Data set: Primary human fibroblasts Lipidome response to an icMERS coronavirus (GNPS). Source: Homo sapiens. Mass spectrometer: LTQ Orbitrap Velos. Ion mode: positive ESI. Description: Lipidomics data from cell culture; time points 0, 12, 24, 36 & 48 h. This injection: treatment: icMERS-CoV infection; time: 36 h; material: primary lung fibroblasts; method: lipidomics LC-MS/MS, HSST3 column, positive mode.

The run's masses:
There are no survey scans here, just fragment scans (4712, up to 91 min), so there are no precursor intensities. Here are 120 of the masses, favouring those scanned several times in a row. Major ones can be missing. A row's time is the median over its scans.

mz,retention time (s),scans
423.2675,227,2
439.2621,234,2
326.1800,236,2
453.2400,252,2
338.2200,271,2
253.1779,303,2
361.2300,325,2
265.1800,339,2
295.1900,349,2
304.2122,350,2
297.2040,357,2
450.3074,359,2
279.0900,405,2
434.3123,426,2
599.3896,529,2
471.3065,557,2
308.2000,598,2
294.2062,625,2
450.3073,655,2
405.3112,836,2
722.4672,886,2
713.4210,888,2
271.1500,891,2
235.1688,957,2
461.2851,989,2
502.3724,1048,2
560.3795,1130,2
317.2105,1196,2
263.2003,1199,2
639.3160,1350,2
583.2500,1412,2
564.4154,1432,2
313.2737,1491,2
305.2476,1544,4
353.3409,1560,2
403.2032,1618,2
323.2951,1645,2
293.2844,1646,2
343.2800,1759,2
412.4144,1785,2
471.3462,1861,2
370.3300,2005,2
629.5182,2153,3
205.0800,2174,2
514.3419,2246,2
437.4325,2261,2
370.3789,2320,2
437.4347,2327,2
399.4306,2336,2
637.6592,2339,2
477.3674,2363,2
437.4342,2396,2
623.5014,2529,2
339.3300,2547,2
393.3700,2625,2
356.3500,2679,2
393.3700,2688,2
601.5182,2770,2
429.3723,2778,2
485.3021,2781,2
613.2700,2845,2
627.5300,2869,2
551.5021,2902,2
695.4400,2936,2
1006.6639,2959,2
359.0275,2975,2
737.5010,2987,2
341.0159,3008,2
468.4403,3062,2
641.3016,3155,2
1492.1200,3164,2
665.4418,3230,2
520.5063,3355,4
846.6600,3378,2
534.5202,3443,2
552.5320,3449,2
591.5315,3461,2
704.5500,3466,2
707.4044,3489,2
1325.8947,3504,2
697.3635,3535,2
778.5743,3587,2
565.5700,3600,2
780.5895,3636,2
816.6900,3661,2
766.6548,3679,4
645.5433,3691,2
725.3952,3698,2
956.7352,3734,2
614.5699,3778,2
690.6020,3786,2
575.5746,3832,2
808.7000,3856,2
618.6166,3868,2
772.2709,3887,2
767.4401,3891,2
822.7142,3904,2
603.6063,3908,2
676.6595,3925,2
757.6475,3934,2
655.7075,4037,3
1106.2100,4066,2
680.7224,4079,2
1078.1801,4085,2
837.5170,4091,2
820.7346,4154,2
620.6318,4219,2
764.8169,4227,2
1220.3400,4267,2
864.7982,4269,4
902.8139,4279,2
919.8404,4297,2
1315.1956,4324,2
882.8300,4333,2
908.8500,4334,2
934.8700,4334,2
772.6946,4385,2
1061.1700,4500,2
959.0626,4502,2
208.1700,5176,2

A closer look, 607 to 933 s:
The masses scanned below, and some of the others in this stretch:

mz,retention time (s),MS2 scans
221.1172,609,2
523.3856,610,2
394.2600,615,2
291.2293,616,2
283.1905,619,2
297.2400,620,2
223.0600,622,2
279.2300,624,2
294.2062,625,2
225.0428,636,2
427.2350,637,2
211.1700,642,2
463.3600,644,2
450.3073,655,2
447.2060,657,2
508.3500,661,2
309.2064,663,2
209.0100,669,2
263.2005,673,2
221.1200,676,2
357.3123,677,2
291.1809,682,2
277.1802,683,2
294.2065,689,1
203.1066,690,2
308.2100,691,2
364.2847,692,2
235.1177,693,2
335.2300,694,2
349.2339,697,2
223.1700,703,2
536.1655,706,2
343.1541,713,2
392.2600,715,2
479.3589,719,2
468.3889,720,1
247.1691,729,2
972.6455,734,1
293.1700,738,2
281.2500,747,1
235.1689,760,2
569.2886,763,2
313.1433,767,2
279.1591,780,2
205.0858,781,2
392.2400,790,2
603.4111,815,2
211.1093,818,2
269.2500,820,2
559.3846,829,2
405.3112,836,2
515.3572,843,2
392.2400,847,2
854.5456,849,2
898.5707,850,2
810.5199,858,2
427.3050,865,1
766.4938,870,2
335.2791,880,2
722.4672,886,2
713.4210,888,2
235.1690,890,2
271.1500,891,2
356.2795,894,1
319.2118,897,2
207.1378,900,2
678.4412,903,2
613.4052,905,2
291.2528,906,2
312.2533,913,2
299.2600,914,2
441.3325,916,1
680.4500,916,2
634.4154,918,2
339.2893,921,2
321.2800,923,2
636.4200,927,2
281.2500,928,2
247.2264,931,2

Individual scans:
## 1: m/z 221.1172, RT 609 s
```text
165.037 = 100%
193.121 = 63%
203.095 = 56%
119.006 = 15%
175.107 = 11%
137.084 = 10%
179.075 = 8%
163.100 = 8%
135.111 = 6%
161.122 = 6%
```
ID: Composition C13H17O3+; not identified further. A better scan would help confirm this. Much of the strong signal is not assigned to this ion.

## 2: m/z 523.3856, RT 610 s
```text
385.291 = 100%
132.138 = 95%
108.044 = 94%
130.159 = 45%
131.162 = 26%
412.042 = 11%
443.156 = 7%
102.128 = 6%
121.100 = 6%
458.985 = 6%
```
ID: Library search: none. Candidate ion formulas, none certain: C26H56N2O6P+, score 0.09. Fragments with one fitting formula: 132.138 C7H18NO+, 130.159 C8H20N+, 102.128 C6H16N+.

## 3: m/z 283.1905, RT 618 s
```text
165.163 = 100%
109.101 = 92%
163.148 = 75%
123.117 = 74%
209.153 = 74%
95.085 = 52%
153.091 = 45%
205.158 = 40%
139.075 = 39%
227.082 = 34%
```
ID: C16H27O4+; most likely C16H26O4 as [M+H]+. No structure assigned. Confidence 0.86.
Fragment ions: 209.153 C13H21O2+; 205.158 C14H21O+; 165.163 C12H21+; 163.148 C12H19+; 153.091 C9H13O2+; 139.075 C8H11O2+; 123.117 C9H15+; 109.101 C8H13+; 95.085 C7H11+

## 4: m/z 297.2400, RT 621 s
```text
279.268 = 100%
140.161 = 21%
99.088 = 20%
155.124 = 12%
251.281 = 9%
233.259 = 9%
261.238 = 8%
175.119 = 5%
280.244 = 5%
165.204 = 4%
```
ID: Composition C18H33O3+; not identified further. A better scan would help confirm this. Much of the strong signal is not assigned to this ion.

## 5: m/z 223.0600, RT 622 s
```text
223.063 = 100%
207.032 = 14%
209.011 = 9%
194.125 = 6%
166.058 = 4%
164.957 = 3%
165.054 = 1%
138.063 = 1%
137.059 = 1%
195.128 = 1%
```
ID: Reads as siloxane background ion. Confidence 0.95.

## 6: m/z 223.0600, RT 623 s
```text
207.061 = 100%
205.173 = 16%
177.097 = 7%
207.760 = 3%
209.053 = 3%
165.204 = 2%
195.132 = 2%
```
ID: Reads as siloxane background ion. A better scan would help confirm this. Confidence 0.93.

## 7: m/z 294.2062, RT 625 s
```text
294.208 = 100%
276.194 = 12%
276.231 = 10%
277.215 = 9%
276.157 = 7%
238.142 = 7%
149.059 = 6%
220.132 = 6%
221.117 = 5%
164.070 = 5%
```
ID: Tentative composition C17H28NO3+. Confidence 0.88.
Fragment ions: 294.208 precursor; 276.194 C17H26NO2+; 238.142 C13H20NO3+; 221.117 C13H17O3+; 220.132 C13H18NO2+; 164.070 C9H10NO2+; 149.059 C9H9O2+

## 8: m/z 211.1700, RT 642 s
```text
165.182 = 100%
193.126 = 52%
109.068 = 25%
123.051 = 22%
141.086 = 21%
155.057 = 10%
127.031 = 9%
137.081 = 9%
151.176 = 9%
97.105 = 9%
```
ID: Composition C13H23O2+; not identified further. A better scan would help confirm this. Much of the strong signal is not assigned to this ion.

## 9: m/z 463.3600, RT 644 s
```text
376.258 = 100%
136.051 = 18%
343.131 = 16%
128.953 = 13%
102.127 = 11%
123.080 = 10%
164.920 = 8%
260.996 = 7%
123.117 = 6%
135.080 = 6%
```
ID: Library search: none. Formula: undetermined. Fragments with one fitting formula: 123.117 C9H15+, 102.127 C6H16N+.

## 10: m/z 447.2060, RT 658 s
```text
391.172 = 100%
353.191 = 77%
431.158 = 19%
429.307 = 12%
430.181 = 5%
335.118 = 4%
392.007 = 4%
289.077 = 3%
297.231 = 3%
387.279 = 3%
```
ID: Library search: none. Candidate ion formulas, none certain: C30H27N2O2+, score 0.55; C18H31N4O9+, score 0.18; C27H31N2O2S+, score 0.11. If right, neutral C30H26N2O2, [M+H]+. Assuming C30H27N2O2+: assigned product ions: 430.181 C30H24NO2+, 391.172 C28H23O2+, 353.191 C26H25O+, 335.118 C23H15N2O+.

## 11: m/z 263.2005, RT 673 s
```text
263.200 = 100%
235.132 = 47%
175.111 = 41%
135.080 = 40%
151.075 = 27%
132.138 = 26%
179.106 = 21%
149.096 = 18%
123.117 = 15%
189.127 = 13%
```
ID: Tentative composition C17H27O2+. Confidence 0.89.
Fragment ions: 263.200 precursor; 189.127 C13H17O+; 179.106 C11H15O2+; 175.111 C12H15O+; 151.075 C9H11O2+; 149.096 C10H13O+; 135.080 C9H11O+; 123.117 C9H15+

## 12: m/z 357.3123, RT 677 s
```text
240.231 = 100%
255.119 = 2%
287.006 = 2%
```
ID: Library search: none. Candidate ion formulas, none certain: C20H41N2O3+, score 0.21.

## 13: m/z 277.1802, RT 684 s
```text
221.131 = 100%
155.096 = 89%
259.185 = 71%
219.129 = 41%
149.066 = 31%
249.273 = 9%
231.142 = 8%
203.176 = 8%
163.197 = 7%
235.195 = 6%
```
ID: Composition C17H25O3+; not identified further. A better scan would help confirm this. Much of the strong signal is not assigned to this ion.

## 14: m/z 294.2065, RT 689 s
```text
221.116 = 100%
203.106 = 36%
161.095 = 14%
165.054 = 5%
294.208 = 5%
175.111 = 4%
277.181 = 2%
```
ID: Composition C17H28NO3+; not identified further. Confidence 1.00.
Fragment ions: 294.208 precursor; 221.116 C13H17O3+; 175.111 C12H15O+; 165.054 C9H9O3+; 161.095 C11H13O+

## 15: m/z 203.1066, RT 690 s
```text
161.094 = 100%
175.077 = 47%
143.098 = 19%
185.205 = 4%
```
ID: Composition C13H15O2+; not identified further. A better scan would help confirm this. Much of the strong signal is not assigned to this ion.

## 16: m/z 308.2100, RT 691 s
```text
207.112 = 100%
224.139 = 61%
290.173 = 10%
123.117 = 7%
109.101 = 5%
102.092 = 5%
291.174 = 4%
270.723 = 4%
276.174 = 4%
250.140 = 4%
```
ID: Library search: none. Formula: undetermined. Fragments with one fitting formula: 123.117 C9H15+, 109.101 C8H13+.

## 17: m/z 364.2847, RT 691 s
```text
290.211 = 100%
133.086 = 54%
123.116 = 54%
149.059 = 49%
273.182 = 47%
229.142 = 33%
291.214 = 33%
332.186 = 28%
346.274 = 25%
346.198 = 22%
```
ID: Composition C22H38NO3+; not identified further. A better scan would help confirm this. Confidence 0.96.
Fragment ions: 346.274 C22H36NO2+; 290.211 C18H28NO2+; 149.059 C9H9O2+; 123.116 C9H15+

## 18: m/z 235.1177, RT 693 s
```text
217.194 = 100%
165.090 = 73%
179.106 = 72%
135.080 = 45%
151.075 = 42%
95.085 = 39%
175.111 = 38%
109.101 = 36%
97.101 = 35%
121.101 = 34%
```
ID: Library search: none. Formula: undetermined. Fragments with one fitting formula: 97.101 C7H13+, 95.085 C7H11+.

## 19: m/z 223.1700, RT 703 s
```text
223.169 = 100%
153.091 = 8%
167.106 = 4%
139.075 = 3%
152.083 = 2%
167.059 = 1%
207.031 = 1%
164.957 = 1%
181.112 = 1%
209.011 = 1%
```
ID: C14H23O2+; most likely C14H22O2 as [M+H]+. No structure assigned. Confidence 0.96.
Fragment ions: 223.169 precursor; 167.106 C10H15O2+; 153.091 C9H13O2+; 139.075 C8H11O2+

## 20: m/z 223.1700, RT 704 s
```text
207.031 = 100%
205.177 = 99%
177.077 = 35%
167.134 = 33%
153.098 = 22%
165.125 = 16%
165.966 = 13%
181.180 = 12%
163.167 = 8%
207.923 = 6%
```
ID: Composition C14H23O2+; not identified further. A better scan would help confirm this. Much of the strong signal is not assigned to this ion.

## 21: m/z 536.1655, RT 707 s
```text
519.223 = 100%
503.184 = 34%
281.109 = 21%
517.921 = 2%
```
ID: Reads as siloxane background ion. A better scan would help confirm this. Confidence 0.93.

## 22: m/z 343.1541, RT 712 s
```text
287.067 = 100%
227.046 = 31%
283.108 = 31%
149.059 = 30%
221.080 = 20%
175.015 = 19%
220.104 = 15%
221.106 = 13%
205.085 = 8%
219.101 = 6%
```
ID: Probably not a sample metabolite as such: calcium adduct ion, CaC14H27N2O5+. Confidence 0.51.

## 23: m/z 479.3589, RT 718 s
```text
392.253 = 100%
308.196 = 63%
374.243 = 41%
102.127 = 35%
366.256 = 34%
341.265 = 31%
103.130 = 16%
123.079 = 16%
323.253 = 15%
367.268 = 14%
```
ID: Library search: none. Formula: undetermined. Fragments with one fitting formula: 102.127 C6H16N+.

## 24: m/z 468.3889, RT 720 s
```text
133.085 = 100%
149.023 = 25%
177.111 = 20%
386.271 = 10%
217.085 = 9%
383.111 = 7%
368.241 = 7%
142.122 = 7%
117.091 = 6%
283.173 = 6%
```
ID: Tentative composition C24H54NO7+. Confidence 0.58.
Possible structures for C24H50O7 [M+NH4]+ (probability): 0.39 Hexaethylene glycol monododecyl ether, CCCCCCCCCCCCOCCOCCOCCOCCOCCOCCO; 0.61 none of these
Fragment ions: 283.173 C12H27O7+; 117.091 C6H13O2+

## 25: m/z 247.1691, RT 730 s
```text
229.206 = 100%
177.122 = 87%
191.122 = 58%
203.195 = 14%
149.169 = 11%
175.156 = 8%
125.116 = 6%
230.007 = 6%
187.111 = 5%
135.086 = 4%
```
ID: Composition C16H23O2+; not identified further. A better scan would help confirm this. Much of the strong signal is not assigned to this ion.

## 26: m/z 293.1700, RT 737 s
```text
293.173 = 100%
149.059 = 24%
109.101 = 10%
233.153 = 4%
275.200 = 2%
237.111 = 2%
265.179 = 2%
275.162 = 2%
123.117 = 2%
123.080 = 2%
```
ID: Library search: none. Formula: undetermined. Fragments with one fitting formula: 123.117 C9H15+, 109.101 C8H13+.

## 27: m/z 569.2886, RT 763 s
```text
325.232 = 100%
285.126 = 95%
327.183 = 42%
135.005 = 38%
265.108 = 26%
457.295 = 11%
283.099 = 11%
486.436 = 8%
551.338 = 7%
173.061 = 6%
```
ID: Tentative composition C36H41O6+. A better scan would help confirm this.

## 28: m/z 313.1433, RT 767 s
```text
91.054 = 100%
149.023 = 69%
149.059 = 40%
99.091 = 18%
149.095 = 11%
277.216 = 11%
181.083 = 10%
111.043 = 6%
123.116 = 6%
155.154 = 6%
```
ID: [M+H]+ of C19H20O4; a weak lead is Benzyl butyl phthalate, CCCCOC(=O)c1ccccc1C(=O)OCc1ccccc1 or something close to it. Confidence 0.69.
Possible structures for C19H20O4 [M+H]+ (probability): 0.44 Benzyl butyl phthalate, CCCCOC(=O)c1ccccc1C(=O)OCc1ccccc1; 0.56 none of these
Fragment ions: 149.095 C10H13O+; 149.059 C9H9O2+; 149.023 C8H5O3+; 123.116 C9H15+; 111.043 C6H7O2+; 91.054 C7H7+

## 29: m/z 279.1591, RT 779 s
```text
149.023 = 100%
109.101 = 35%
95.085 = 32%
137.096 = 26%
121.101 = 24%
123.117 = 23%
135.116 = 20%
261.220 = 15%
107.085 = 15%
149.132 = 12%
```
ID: C16H23O4+; most likely C16H22O4 as [M+H]+. No structure assigned. Confidence 0.94. Class: Benzene and substituted derivatives.
Possible structures for C16H22O4 [M+H]+ (probability): 0.20 Dibutyl phthalate, CCCCOC(=O)c1ccccc1C(=O)OCCCC; 0.11 Diisobutyl phthalate, CC(C)COC(=O)c1ccccc1C(=O)OCC(C)C; 0.06 MEHP, CCCCC(CC)COC(=O)c1ccccc1C(=O)O; 0.04 Octyl hydrogen phthalate, CCCCCCCCOC(=O)c1ccccc1C(=O)O; 0.59 none of these
Fragment ions: 149.132 C11H17+; 149.023 C8H5O3+; 137.096 C9H13O+; 135.116 C10H15+; 123.117 C9H15+; 121.101 C9H13+; 109.101 C8H13+; 107.085 C8H11+; 95.085 C7H11+

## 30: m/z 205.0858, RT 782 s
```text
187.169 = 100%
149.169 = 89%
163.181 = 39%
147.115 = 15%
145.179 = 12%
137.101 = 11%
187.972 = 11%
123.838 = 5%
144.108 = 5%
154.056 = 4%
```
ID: Composition C12H13O3+; not identified further. A better scan would help confirm this. Much of the strong signal is not assigned to this ion.

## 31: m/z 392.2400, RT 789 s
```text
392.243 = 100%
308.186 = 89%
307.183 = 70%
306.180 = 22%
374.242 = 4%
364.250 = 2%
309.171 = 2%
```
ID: Tentative composition C22H34NO5+. A better scan would help confirm this. Confidence 0.65.
Fragment ions: 392.243 precursor; 308.186 C17H26NO4+

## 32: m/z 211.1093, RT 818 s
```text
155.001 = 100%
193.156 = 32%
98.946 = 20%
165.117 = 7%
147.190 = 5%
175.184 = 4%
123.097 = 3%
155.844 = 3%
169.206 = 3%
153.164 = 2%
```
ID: Tentative composition C8H20O4P+. A better scan would help confirm this. Much of the strong signal is not assigned to this ion.

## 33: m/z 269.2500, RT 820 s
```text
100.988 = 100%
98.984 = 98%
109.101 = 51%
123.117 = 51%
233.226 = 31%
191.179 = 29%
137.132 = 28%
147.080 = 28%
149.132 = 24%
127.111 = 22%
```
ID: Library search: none. Formula: undetermined.

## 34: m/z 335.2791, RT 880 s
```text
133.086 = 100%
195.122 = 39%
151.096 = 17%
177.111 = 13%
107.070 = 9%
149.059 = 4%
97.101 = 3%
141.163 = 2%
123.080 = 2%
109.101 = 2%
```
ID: C18H39O5+; most likely C18H38O5 as [M+H]+. No structure assigned. Confidence 0.98. Class: Organooxygen compounds.
Possible structures for C18H38O5 [M+H]+ (probability): 0.51 2-[2-[2-(2-decoxyethoxy)ethoxy]ethoxy]ethanol, CCCCCCCCCCOCCOCCOCCOCCO; 0.05 2-[2-[2-[2-(8-methylnonoxy)ethoxy]ethoxy]ethoxy]ethanol, CC(C)CCCCCCCOCCOCCOCCOCCO; 0.44 none of these
Fragment ions: 195.122 C8H19O5+; 151.096 C6H15O4+; 107.070 C4H11O3+

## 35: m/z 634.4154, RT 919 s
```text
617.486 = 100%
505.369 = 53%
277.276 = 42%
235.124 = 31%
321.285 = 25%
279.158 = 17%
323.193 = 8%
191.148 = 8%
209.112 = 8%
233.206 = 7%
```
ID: Composition C32H60NO11+; not identified further. A better scan would help confirm this. Much of the strong signal is not assigned to this ion.

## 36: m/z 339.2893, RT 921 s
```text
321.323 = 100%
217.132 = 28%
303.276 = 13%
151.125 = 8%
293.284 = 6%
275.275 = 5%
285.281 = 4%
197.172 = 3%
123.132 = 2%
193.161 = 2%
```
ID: Composition C21H39O3+; not identified further. A better scan would help confirm this. Much of the strong signal is not assigned to this ion.

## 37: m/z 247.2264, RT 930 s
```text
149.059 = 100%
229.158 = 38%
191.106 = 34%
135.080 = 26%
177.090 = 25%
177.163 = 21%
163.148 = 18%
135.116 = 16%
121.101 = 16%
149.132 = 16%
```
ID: Tentative composition C14H31O3+. This spectrum alone may not be enough to confirm it.

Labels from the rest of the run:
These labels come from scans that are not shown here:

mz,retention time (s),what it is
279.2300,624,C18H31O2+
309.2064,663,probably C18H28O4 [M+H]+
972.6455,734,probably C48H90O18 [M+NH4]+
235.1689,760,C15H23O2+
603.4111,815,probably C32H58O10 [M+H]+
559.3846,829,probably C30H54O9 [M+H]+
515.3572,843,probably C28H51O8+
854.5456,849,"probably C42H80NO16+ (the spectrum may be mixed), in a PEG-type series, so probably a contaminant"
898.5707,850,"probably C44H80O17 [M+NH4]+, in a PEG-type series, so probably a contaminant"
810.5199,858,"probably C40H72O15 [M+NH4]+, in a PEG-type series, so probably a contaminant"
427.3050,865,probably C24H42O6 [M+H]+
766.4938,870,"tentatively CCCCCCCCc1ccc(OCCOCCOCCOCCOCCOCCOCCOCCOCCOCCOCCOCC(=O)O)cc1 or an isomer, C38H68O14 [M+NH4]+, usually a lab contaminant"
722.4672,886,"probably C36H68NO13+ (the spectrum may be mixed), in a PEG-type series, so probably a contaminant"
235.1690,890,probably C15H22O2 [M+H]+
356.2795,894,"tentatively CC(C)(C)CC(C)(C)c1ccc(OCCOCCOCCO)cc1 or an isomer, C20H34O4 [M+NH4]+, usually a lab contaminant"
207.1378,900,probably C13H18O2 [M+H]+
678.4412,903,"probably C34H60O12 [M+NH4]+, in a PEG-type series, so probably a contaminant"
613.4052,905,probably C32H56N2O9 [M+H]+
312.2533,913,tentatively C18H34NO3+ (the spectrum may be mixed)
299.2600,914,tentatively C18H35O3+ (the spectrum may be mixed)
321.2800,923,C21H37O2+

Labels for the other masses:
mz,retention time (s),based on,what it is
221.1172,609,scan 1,probably C13H17O3+ (the spectrum may be mixed)
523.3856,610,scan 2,unassigned
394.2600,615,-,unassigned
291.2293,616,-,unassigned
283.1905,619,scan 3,probably C16H26O4 [M+H]+
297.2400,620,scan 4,probably C18H33O3+ (the spectrum may be mixed)
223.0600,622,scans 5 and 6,probably a siloxane background ion
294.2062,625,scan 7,tentatively C17H28NO3+
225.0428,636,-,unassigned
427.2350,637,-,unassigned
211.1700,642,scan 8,probably C13H23O2+ (the spectrum may be mixed)
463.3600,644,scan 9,unassigned
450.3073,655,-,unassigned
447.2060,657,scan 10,unassigned
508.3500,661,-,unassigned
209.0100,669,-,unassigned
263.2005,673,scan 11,tentatively C17H27O2+
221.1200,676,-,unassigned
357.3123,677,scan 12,unassigned
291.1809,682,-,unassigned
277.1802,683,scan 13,probably C17H25O3+ (the spectrum may be mixed)
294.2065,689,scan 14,C17H28NO3+
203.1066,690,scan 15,probably C13H15O2+ (the spectrum may be mixed)
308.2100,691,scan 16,unassigned
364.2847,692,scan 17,probably C22H38NO3+
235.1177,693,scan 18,unassigned
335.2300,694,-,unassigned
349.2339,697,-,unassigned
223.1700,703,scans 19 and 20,probably C14H22O2 [M+H]+
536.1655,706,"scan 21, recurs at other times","probably a siloxane background ion (perhaps background, or a peak's tail)"
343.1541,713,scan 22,probably a calcium adduct ion
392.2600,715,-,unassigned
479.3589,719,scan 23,unassigned
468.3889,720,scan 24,tentatively C24H54NO7+
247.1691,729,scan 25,probably C16H23O2+ (the spectrum may be mixed)
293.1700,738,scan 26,unassigned
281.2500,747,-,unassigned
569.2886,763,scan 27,tentatively C36H41O6+
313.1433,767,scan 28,"tentatively Benzyl butyl phthalate or an isomer, C19H20O4 [M+H]+, usually a lab contaminant"
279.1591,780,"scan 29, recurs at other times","probably C16H22O4 [M+H]+ (perhaps background, or a peak's tail)"
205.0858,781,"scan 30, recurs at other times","probably C12H13O3+ (the spectrum may be mixed) (perhaps background, or a peak's tail)"
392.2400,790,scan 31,tentatively C22H34NO5+
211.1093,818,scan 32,tentatively C8H20O4P+ (the spectrum may be mixed)
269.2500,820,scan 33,unassigned
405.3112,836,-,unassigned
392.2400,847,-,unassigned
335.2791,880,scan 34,probably C18H38O5 [M+H]+
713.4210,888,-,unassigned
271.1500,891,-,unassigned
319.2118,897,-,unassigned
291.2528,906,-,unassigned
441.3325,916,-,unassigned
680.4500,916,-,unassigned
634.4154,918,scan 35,"probably C32H60NO11+ (the spectrum may be mixed), in a PEG-type series, so probably a contaminant"
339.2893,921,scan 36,probably C21H39O3+ (the spectrum may be mixed)
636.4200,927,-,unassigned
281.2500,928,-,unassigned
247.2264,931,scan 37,tentatively C14H31O3+